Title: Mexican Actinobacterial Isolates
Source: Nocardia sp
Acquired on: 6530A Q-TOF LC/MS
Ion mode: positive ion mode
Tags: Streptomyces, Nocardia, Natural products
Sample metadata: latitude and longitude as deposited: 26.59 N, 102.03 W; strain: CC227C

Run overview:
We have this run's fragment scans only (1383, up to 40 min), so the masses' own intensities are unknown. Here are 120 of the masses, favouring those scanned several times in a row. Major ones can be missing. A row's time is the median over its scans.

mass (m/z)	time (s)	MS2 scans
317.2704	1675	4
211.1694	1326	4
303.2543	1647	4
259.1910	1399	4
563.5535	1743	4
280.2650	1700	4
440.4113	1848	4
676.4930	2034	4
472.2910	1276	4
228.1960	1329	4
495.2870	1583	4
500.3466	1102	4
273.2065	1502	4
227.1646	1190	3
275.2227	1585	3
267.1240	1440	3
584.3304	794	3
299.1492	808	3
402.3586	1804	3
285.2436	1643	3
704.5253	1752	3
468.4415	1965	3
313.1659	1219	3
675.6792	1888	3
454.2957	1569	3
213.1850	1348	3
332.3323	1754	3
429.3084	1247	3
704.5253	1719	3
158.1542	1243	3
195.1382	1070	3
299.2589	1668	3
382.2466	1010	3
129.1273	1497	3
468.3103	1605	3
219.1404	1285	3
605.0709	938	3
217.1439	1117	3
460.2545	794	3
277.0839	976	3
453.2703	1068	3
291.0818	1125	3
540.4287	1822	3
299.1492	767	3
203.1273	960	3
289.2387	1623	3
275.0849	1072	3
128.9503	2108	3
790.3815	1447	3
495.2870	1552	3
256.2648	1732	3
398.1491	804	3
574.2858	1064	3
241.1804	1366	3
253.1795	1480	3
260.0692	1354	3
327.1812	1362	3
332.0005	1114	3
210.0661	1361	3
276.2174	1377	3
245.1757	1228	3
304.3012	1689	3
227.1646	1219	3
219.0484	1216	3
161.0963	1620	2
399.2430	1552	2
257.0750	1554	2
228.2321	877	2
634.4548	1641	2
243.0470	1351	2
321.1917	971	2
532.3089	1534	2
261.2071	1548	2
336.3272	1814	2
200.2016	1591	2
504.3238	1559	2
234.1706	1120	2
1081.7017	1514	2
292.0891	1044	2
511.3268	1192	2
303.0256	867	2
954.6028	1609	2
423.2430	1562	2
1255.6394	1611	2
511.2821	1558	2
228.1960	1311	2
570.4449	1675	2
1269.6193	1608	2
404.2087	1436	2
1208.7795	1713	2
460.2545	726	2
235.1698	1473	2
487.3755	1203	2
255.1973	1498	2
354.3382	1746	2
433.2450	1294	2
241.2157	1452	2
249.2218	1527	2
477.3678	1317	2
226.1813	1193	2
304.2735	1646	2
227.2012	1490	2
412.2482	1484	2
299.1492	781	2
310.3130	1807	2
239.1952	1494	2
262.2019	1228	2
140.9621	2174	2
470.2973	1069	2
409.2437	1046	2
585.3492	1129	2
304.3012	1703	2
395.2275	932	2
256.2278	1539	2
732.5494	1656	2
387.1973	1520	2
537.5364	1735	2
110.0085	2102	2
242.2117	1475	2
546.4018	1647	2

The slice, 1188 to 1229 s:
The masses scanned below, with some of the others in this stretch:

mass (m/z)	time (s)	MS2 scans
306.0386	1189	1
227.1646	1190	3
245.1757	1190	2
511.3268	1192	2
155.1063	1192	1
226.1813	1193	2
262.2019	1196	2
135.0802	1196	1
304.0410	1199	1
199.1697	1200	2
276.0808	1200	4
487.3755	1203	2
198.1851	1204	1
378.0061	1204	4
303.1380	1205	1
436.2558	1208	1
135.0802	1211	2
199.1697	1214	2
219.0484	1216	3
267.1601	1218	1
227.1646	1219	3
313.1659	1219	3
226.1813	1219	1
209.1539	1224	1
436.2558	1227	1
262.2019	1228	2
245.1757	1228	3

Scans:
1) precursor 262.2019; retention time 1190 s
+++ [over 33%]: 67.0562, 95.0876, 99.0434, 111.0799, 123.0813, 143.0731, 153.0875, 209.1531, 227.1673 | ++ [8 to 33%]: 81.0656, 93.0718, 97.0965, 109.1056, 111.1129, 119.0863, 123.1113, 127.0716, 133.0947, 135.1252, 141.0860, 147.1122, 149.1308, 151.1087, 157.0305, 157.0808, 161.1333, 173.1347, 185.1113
Best ion formula, uncertain: C13H28NO4+. Some main peaks are unassigned, so the spectrum may be mixed.

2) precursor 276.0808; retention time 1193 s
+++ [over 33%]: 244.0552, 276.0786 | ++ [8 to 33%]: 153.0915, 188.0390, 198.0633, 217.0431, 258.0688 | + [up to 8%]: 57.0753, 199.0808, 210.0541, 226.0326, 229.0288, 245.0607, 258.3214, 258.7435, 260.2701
Tentative: Collismycin A (C13H13N3O2S, [M+H]+), COc1cc(-c2ccccn2)nc(C=NO)c1SC, or a close isomer.
Peak assignments:
- 276.0786 = C13H14N3O2S+ precursor
- 258.0688 = C13H12N3OS+ (loss of H2O)
- 244.0552 = C12H10N3OS+ (loss of CH4O)
- 217.0431 = C11H9N2OS+ (loss of C2H5NO)

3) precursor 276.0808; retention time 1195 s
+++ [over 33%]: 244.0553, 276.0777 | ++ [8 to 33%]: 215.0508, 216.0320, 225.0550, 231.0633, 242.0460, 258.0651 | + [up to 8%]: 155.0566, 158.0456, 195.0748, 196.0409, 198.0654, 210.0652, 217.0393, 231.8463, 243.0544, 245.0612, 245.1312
Tentatively Collismycin A, COc1cc(-c2ccccn2)nc(C=NO)c1SC (C13H13N3O2S, [M+H]+). Estimated probability 0.56.
Ranked candidates for C13H13N3O2S [M+H]+:
- 56% Collismycin A, COc1cc(-c2ccccn2)nc(C=NO)c1SC
- 3% CSc1c(O)cc(-c2cc(C)ccn2)nc1C=NO (in silico)
- 3% CSc1c(O)cc(-c2cccc(C)n2)nc1C=NO (in silico)
- 38% not listed
Peak assignments:
- 276.0777 = C13H14N3O2S+ precursor
- 244.0553 = C12H10N3OS+ (loss of CH4O)
- 198.0654 = C11H8N3O+ (loss of C2H6OS)

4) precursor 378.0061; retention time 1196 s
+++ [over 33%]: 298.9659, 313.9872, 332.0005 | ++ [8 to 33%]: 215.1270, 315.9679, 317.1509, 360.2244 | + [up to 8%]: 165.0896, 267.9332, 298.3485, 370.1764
Mass differences fit CH2O2 to 332.0005, CH2O2 + H2O to 313.9872.

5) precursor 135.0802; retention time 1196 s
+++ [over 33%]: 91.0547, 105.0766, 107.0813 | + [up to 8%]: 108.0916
Ion C9H11O+, likely [M+H]+ of C9H10O; structure open. This scan alone may not settle the call. Estimated probability 0.79.
Ranked candidates for C9H10O [M+H]+:
- 21% 2,4-Dimethylbenzaldehyde, Cc1ccc(C=O)c(C)c1
- 15% 3,4-Dimethylbenzaldehyde, Cc1ccc(C=O)cc1C
- 4% 3,5-Dimethylbenzaldehyde, Cc1cc(C)cc(C=O)c1
- 3% 2,5-dimethylbenzaldehyde, Cc1ccc(C)c(C=O)c1
- 57% not listed
Peak assignments:
- 91.0547 = C7H7+ (loss of C2H4O)

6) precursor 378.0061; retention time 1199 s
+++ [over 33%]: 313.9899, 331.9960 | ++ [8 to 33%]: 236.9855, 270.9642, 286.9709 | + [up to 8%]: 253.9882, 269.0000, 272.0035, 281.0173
Tentative formulas, best first: C14H8N3O8S+ 0.12. Mass differences fit CH2O2 + H2O to 313.9899, C2H8NO4P to 236.9855.

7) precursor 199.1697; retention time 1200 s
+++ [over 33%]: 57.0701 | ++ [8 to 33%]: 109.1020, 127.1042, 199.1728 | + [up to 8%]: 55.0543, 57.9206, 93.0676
The ion is C12H23O2+. Estimated probability 0.95.
Peak assignments:
- 109.1020 = C8H13+ (loss of C4H10O2)
- 57.0701 = C4H9+
- 55.0543 = C4H7+

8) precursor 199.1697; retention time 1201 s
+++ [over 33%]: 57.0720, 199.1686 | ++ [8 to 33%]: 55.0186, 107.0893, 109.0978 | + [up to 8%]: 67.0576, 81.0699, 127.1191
The ion is C12H23O2+. This scan alone may not settle the call. Some main peaks are unassigned, so the spectrum may be mixed.

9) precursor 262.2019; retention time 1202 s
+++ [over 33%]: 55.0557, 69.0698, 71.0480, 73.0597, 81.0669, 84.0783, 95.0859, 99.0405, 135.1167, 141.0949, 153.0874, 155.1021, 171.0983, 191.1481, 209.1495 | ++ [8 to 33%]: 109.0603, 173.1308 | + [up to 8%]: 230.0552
Best ion formula, uncertain: C13H28NO4+. This ion alone may not settle the call. Some main peaks are unassigned, so the spectrum may be mixed.

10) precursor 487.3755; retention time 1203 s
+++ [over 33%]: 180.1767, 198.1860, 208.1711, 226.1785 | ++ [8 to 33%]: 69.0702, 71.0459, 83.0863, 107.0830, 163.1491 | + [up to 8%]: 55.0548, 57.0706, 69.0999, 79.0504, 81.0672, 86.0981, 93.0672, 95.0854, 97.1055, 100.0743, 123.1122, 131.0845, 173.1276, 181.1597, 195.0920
Best ion formula, uncertain: C26H51N2O6+. Estimated probability 0.81.
Peak assignments:
- 226.1785 = C13H24NO2+
- 208.1711 = C13H22NO+
- 198.1860 = C12H24NO+
- 195.0920 = C13H11N2+
- 163.1491 = C12H19+
- 131.0845 = C10H11+
- 107.0830 = C3H11N2O2+
- 95.0854 = C7H11+
- 93.0672 = C2H9N2O2+
- 86.0981 = C5H12N+
- 83.0863 = C6H11+
- 69.0702 = C5H9+
- 57.0706 = C4H9+

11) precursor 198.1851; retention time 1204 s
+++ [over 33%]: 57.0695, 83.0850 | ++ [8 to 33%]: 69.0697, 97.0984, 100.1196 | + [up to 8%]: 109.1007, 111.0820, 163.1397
The ion is C12H24NO+. Estimated probability 1.00.
Peak assignments:
- 111.0820 = C7H11O+ (loss of C5H13N)
- 109.1007 = C8H13+ (loss of C4H11NO)
- 83.0850 = C6H11+
- 69.0697 = C5H9+
- 57.0695 = C4H9+

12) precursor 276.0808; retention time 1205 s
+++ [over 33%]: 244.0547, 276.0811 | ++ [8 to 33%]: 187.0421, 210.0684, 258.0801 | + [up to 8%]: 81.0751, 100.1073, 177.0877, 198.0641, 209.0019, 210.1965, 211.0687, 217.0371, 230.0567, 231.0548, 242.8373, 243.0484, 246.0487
[M+H]+ of C13H13N3O2S, probably Collismycin A, COc1cc(-c2ccccn2)nc(C=NO)c1SC. Estimated probability 0.81.
Ranked candidates for C13H13N3O2S [M+H]+:
- 81% Collismycin A, COc1cc(-c2ccccn2)nc(C=NO)c1SC
- 19% not listed
Peak assignments:
- 276.0811 = C13H14N3O2S+ precursor
- 244.0547 = C12H10N3OS+ (loss of CH4O)
- 210.0684 = C9H12N3OS+ (loss of C4H2O)
- 198.0641 = C11H8N3O+ (loss of C2H6OS)

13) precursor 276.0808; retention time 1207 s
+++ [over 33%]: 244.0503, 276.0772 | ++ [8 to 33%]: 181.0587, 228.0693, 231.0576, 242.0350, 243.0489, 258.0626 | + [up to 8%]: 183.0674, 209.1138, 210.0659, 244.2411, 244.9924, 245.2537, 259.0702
[M+H]+ of C13H13N3O2S, probably Collismycin A, COc1cc(-c2ccccn2)nc(C=NO)c1SC.

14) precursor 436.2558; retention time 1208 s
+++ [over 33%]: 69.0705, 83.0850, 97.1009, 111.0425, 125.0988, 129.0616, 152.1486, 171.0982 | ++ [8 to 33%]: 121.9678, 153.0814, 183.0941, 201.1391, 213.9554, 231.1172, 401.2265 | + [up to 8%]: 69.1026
Fragments with one fitting formula: 97.1009 C7H13+, 83.0850 C6H11+, 69.0705 C5H9+.

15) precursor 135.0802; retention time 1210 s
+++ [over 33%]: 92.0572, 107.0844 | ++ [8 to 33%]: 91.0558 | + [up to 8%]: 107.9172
Ion C9H11O+, likely [M+H]+ of C9H10O; structure open. Estimated probability 0.83. Likely class: Benzene and substituted derivatives.
Ranked candidates for C9H10O [M+H]+:
- 15% 3,4-Dimethylbenzaldehyde, Cc1ccc(C=O)cc1C
- 7% 2,4-Dimethylbenzaldehyde, Cc1ccc(C=O)c(C)c1
- 4% 3,5-Dimethylbenzaldehyde, Cc1cc(C)cc(C=O)c1
- 74% not listed
Peak assignments:
- 107.0844 = C8H11+ (loss of CO)
- 91.0558 = C7H7+ (loss of C2H4O)

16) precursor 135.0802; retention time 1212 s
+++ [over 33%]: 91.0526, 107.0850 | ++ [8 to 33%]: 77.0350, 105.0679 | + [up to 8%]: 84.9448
Ion C9H11O+, likely [M+H]+ of C9H10O; structure open. Estimated probability 0.85. Likely class: Benzene and substituted derivatives.
Ranked candidates for C9H10O [M+H]+:
- 15% 3,4-Dimethylbenzaldehyde, Cc1ccc(C=O)cc1C
- 7% 2,4-Dimethylbenzaldehyde, Cc1ccc(C=O)c(C)c1
- 4% 3,5-Dimethylbenzaldehyde, Cc1cc(C)cc(C=O)c1
- 74% not listed
Peak assignments:
- 107.0850 = C8H11+ (loss of CO)
- 105.0679 = C8H9+ (loss of CH2O)
- 91.0526 = C7H7+ (loss of C2H4O)

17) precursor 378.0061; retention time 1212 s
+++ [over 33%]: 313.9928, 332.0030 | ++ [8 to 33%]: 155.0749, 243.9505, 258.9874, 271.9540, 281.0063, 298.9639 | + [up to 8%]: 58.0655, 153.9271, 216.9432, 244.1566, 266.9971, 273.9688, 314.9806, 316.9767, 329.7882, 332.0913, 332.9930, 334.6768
Tentative formulas, best first: C11H12N3O8S2+ 0.51. If right, neutral C11H11N3O8S2, [M+H]+. Under C11H12N3O8S2+: assigned ions: 332.0030 C10H10N3O6S2+, 271.9540 C5H6NO8S2+, 266.9971 C8H11O6S2+, 258.9874 C9H7O7S+, 58.0655 C3H8N+.

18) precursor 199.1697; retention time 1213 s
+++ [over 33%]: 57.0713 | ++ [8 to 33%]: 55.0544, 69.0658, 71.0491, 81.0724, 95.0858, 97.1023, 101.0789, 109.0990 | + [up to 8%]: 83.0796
Tentative formulas, best first: C12H23O2+ 0.47. Fragments with one fitting formula: 97.1023 C7H13+, 57.0713 C4H9+, 55.0544 C4H7+.

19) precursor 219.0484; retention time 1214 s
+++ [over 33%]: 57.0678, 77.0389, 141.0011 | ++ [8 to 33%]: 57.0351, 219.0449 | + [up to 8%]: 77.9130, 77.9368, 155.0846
[M+H]+ of C12H10O2S, probably Diphenylsulfone, O=S(=O)(c1ccccc1)c1ccccc1. Estimated probability 0.72. Likely class: Benzene and substituted derivatives.
Ranked candidates for C12H10O2S [M+H]+:
- 72% Diphenylsulfone, O=S(=O)(c1ccccc1)c1ccccc1
- 28% not listed
Peak assignments:
- 219.0449 = C12H11O2S+ precursor
- 141.0011 = C6H5O2S+ (*S(=O)(=O)c1ccccc1)
- 77.0389 = C6H5+ phenyl
- 57.0351 = C3H5O+

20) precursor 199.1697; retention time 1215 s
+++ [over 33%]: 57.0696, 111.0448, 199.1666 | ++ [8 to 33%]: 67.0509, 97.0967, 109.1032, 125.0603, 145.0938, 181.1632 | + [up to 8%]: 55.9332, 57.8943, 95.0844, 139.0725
Best ion formula, uncertain: C12H23O2+. Some main peaks are unassigned, so the spectrum may be mixed.

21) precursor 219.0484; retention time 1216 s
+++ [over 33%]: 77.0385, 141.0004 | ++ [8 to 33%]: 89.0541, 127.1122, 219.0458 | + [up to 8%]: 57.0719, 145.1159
[M+H]+ of C12H10O2S, probably Diphenylsulfone, O=S(=O)(c1ccccc1)c1ccccc1. Estimated probability 0.73. Likely class: Benzene and substituted derivatives.
Ranked candidates for C12H10O2S [M+H]+:
- 73% Diphenylsulfone, O=S(=O)(c1ccccc1)c1ccccc1
- 27% not listed
Peak assignments:
- 219.0458 = C12H11O2S+ precursor
- 141.0004 = C6H5O2S+ (*S(=O)(=O)c1ccccc1)
- 77.0385 = C6H5+ phenyl

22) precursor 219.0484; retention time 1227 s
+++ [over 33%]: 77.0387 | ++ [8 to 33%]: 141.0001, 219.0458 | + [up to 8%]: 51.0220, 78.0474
C12H10O2S, seen as [M+H]+; assigned to Diphenylsulfone, O=S(=O)(c1ccccc1)c1ccccc1. Estimated probability 0.93. Likely class: Benzene and substituted derivatives.
Ranked candidates for C12H10O2S [M+H]+:
- 93% Diphenylsulfone, O=S(=O)(c1ccccc1)c1ccccc1
- 7% not listed
Peak assignments:
- 219.0458 = C12H11O2S+ precursor
- 141.0001 = C6H5O2S+ (*S(=O)(=O)c1ccccc1)
- 77.0387 = C6H5+ phenyl
- 51.0220 = C4H3+

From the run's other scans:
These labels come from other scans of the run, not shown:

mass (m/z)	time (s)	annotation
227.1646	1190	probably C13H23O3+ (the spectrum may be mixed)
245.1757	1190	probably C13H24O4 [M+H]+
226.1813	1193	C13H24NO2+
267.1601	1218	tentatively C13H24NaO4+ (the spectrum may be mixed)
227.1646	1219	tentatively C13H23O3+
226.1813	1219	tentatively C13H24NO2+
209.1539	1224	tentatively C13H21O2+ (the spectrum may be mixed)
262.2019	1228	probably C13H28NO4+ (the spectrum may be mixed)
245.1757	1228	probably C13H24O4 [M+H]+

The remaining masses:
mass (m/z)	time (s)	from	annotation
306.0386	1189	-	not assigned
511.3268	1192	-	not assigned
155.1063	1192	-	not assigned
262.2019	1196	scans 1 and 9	tentatively C13H28NO4+ (the spectrum may be mixed)
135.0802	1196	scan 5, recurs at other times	probably C9H10O [M+H]+ (perhaps background, or a peak's tail)
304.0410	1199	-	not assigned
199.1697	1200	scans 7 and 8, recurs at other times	C12H23O2+ (perhaps background, or a peak's tail)
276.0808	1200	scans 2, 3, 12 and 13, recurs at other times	likely Collismycin A, C13H13N3O2S [M+H]+ (perhaps background, or a peak's tail)
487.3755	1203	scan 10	tentatively C26H51N2O6+
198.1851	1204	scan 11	C12H24NO+
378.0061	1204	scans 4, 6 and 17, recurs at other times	not assigned (perhaps background, or a peak's tail)
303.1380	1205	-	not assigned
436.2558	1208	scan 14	not assigned
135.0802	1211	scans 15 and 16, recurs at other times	probably C9H10O [M+H]+ (perhaps background, or a peak's tail)
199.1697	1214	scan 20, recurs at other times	tentatively C12H23O2+ (the spectrum may be mixed) (perhaps background, or a peak's tail)
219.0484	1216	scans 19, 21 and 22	likely Diphenylsulfone, C12H10O2S [M+H]+, usually a lab contaminant
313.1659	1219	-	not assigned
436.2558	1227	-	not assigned